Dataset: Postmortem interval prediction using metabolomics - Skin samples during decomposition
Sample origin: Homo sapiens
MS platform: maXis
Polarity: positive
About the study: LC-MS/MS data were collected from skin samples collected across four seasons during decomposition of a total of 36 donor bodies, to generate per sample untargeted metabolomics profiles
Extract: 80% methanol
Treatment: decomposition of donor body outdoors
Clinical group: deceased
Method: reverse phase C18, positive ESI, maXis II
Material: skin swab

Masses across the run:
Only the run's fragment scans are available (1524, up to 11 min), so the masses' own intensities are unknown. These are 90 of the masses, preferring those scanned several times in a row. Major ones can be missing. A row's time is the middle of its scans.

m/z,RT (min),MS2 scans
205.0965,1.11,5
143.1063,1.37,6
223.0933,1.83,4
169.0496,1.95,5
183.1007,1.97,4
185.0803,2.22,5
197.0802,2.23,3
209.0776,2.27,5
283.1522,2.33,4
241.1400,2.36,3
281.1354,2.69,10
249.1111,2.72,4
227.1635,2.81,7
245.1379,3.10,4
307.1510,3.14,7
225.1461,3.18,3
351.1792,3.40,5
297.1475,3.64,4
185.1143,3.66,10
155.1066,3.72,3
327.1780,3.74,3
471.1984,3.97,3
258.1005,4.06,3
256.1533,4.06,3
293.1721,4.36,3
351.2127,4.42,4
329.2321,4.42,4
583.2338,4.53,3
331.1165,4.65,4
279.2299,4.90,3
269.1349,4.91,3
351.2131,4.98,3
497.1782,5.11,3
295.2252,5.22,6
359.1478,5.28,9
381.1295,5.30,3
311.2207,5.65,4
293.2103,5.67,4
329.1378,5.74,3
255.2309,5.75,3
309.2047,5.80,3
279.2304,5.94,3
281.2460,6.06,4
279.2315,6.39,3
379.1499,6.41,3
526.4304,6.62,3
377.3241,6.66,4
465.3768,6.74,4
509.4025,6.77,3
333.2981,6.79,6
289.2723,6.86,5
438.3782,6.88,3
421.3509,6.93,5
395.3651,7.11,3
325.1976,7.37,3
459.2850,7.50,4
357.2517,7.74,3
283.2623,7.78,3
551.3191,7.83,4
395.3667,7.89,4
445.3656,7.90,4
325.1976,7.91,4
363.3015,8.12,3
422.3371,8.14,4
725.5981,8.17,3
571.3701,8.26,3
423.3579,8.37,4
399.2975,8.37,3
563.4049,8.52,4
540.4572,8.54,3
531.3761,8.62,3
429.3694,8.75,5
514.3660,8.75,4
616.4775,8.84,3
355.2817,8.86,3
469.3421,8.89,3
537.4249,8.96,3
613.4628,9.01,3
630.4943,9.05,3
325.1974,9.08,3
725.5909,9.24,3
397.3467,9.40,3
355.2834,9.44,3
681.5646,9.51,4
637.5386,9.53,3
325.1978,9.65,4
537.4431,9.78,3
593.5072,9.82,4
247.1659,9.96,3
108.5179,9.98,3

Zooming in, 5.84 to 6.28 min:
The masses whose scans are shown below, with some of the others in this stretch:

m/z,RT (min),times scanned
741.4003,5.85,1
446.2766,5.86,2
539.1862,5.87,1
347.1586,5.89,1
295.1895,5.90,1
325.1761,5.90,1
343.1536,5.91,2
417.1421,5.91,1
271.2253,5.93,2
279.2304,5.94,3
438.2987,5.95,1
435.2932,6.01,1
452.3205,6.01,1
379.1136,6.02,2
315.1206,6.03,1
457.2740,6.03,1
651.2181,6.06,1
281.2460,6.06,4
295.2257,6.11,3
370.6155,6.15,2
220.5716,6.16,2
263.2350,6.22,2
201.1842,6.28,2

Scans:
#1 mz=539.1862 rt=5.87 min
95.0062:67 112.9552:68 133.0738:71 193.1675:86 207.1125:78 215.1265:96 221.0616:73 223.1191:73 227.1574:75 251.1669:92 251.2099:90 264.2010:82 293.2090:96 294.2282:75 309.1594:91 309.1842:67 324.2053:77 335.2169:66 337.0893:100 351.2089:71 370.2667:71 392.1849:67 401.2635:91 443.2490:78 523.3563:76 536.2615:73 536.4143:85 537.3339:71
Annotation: Best ion formula, uncertain: C27H32NaO10+. This ion alone may not settle the call.

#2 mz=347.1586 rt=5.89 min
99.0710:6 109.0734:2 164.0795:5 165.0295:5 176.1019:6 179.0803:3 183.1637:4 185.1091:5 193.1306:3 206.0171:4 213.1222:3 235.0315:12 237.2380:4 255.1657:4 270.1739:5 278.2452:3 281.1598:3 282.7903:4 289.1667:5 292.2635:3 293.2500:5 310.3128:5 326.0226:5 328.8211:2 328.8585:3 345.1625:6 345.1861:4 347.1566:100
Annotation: Best ion formula, uncertain: C14H29NaO6P+. This ion alone may not settle the call.

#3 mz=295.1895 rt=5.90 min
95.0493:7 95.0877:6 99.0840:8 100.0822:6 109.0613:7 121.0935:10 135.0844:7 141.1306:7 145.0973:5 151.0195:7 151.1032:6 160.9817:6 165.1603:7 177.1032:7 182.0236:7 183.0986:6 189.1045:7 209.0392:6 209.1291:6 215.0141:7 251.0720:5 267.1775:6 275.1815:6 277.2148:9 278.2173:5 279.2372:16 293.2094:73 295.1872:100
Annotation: Best ion formula, uncertain: C17H27O4+.

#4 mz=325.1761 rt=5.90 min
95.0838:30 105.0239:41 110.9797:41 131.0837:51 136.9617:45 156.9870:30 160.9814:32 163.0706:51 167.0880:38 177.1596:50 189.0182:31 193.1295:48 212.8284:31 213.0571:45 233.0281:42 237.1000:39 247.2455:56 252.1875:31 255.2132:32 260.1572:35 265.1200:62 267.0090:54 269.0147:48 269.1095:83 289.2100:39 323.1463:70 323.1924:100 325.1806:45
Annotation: Best ion formula, uncertain: C14H30O6P+. This scan alone may not settle the call. Much of the strong signal is not assigned to this ion.

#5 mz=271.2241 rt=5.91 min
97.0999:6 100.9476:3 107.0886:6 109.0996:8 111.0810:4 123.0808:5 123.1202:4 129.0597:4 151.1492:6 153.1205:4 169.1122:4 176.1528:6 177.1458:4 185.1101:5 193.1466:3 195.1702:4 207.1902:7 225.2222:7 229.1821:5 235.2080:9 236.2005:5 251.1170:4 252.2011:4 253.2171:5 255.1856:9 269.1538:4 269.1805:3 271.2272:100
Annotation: Best ion formula, uncertain: C16H31O3+. This scan alone may not settle the call.

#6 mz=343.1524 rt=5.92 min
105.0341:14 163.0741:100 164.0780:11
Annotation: Tentatively Di(propylene glycol) dibenzoate, CC(COCC(C)OC(=O)c1ccccc1)OC(=O)c1ccccc1 (C20H22O5, [M+H]+). Likely class: Benzene and substituted derivatives.
Chance of each structure for C20H22O5 [M+H]+:
  61% Di(propylene glycol) dibenzoate, CC(COCC(C)OC(=O)c1ccccc1)OC(=O)c1ccccc1
  11% 2-(2-benzoyloxypropoxy)propyl benzoate, CC(COC(=O)c1ccccc1)OCC(C)OC(=O)c1ccccc1
  10% 3-(3-benzoyloxypropoxy)propyl benzoate, O=C(OCCCOCCCOC(=O)c1ccccc1)c1ccccc1
  9% 2-(1-benzoyloxypropan-2-yloxy)propyl benzoate, CC(COC(=O)c1ccccc1)OC(C)COC(=O)c1ccccc1
  9% something else
Assigned peaks:
  m/z 163.0741 C10H11O2+
  m/z 105.0341 C7H5O+

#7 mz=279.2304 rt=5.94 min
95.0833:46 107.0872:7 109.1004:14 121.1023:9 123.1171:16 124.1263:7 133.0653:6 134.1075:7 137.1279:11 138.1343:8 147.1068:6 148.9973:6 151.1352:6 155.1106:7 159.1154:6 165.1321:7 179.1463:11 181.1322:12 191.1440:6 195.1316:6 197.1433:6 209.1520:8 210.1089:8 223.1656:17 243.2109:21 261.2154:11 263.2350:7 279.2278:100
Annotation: Precursor loses 2 H2O to 243.2109. Small ions: 121.1023 C9H13+, 107.0872 C8H11+.

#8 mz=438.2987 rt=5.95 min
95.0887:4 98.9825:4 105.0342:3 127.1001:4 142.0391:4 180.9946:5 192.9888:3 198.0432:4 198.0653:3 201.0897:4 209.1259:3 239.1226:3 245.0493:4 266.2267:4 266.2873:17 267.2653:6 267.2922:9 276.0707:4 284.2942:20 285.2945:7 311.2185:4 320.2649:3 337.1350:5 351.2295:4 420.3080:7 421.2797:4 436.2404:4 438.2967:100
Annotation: A weak lead: LPE O-16:1, C21H44NO6P, [M+H]+. This scan alone may not settle the call.
Assigned peaks:
  m/z 438.2967 C21H45NO6P+ precursor
  m/z 351.2295 C17H36O5P+
  m/z 284.2942 C18H38NO+
  m/z 266.2873 C18H36N+
  m/z 105.0342 C7H5O+
  m/z 98.9825 H4O4P+

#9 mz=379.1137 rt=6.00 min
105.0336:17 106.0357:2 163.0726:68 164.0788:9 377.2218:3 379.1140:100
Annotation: Best ion formula, uncertain: C20H20NaO6+. This scan alone may not settle the call.
Assigned peaks:
  m/z 379.1140 C20H20NaO6+ precursor
  m/z 163.0726 C8H12NaO2+
  m/z 105.0336 C7H5O+

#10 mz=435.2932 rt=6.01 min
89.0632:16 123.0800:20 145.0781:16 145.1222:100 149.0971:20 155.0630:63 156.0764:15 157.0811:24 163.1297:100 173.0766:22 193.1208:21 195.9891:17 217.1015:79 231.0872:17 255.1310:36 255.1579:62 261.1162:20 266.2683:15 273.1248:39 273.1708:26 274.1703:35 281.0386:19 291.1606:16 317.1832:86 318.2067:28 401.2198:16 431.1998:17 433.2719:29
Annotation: Best ion formula, uncertain: C22H43O8+. Much of the strong signal is not assigned to this ion.

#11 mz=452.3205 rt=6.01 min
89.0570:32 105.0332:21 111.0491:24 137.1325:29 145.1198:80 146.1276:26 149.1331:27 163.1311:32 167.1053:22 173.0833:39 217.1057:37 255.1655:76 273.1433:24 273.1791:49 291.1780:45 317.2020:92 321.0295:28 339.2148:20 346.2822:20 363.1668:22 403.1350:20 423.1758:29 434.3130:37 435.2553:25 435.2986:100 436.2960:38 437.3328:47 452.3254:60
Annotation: Best ion formula, uncertain: C22H46NO8+. This ion alone may not settle the call.

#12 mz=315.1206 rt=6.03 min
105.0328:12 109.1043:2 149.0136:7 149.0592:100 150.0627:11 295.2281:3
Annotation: Likely Diethylene glycol dibenzoate, O=C(OCCOCCOC(=O)c1ccccc1)c1ccccc1 (C18H18O5, [M+H]+). This scan alone may not settle the call.
Chance of each structure for C18H18O5 [M+H]+:
  87% Diethylene glycol dibenzoate, O=C(OCCOCCOC(=O)c1ccccc1)c1ccccc1
  13% something else
Assigned peaks:
  m/z 149.0592 C9H9O2+ (*CCOC(=O)c1ccccc1)
  m/z 105.0328 C7H5O+ benzoyl

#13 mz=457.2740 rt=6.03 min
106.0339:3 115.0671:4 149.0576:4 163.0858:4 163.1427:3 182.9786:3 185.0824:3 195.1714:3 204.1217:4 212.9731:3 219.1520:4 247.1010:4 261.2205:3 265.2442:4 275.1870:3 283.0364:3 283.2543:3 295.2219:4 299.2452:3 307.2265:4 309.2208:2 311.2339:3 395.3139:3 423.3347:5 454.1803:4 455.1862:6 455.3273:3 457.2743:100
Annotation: Best ion formula, uncertain: C22H42NaO8+. This ion alone may not settle the call.

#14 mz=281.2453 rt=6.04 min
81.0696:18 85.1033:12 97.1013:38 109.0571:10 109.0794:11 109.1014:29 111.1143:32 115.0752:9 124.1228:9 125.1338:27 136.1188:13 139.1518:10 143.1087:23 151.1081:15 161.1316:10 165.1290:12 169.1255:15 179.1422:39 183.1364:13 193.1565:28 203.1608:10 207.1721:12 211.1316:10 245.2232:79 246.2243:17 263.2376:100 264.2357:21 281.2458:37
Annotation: The ion is C18H33O2+.

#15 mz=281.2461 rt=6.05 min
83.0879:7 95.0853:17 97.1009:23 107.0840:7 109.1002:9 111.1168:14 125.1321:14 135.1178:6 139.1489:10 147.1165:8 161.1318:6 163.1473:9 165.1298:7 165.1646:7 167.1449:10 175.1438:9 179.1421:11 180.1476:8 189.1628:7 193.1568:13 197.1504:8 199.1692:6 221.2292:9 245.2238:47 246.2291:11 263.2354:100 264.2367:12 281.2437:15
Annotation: The ion is C18H33O2+. Likely class: Fatty Acyls.
Assigned peaks:
  m/z 263.2354 C18H31O+
  m/z 245.2238 C18H29+
  m/z 199.1692 C12H23O2+
  m/z 193.1568 C13H21O+
  m/z 179.1421 C12H19O+
  m/z 167.1449 C11H19O+
  m/z 165.1646 C12H21+
  m/z 163.1473 C12H19+
  m/z 147.1165 C11H15+
  m/z 139.1489 C10H19+
  m/z 135.1178 C10H15+
  m/z 125.1321 C9H17+
  m/z 111.1168 C8H15+
  m/z 109.1002 C8H13+
  m/z 107.0840 C8H11+
  m/z 97.1009 C7H13+
  m/z 95.0853 C7H11+

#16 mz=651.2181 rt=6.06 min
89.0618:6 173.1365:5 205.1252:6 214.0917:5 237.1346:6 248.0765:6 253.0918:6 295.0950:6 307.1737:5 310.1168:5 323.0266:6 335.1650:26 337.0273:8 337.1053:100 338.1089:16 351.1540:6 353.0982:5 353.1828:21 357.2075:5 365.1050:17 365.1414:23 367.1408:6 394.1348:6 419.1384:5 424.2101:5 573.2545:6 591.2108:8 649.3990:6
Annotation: The ion is C36H36NaO10+. This scan alone may not settle the call.
Assigned peaks:
  m/z 419.1384 C21H23O9+
  m/z 367.1408 C18H23O8+
  m/z 365.1050 C21H17O6+
  m/z 351.1540 C20H24NaO4+
  m/z 253.0918 C9H17O8+
  m/z 237.1346 C10H21O6+

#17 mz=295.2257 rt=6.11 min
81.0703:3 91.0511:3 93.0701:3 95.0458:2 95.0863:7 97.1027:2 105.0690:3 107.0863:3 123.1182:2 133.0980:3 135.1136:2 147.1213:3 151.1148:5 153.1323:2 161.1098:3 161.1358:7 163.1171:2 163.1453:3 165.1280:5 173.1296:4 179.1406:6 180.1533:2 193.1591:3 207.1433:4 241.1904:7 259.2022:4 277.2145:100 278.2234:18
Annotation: The ion is C18H31O3+.
Assigned peaks:
  m/z 277.2145 C18H29O2+
  m/z 165.1280 C11H17O+
  m/z 95.0863 C7H11+

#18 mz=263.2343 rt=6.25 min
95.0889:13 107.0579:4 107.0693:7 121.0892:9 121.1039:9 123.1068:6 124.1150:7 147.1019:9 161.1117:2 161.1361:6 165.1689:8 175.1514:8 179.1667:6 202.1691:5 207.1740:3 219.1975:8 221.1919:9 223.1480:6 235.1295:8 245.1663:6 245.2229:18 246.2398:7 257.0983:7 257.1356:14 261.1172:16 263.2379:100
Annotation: The ion is C18H31O+. This scan alone may not settle the call.

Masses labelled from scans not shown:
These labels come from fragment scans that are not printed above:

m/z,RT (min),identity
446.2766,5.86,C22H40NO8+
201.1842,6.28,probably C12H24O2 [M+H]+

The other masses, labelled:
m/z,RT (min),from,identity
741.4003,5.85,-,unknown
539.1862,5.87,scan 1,tentatively C27H32NaO10+
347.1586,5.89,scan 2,tentatively C14H29NaO6P+
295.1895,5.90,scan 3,tentatively C17H27O4+
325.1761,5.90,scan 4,tentatively C14H30O6P+ (the spectrum may be mixed)
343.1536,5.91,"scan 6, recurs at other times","tentatively Di(propylene glycol) dibenzoate, C20H22O5 [M+H]+, usually a lab contaminant (perhaps background, or a peak's tail)"
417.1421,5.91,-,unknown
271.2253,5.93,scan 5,tentatively C16H31O3+
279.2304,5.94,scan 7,unknown
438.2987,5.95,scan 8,"tentatively LPE O-16:1, C21H44NO6P [M+H]+"
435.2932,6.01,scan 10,tentatively C22H43O8+ (the spectrum may be mixed)
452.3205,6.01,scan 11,tentatively C22H46NO8+
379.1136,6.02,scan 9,tentatively C20H20NaO6+
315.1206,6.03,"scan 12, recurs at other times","likely Diethylene glycol dibenzoate, C18H18O5 [M+H]+, usually a lab contaminant (perhaps background, or a peak's tail)"
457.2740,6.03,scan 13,tentatively C22H42NaO8+
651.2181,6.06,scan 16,probably C36H36NaO10+
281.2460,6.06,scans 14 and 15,probably C18H33O2+
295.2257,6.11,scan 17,C18H31O3+
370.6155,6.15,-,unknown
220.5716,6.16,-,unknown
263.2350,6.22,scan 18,probably C18H31O+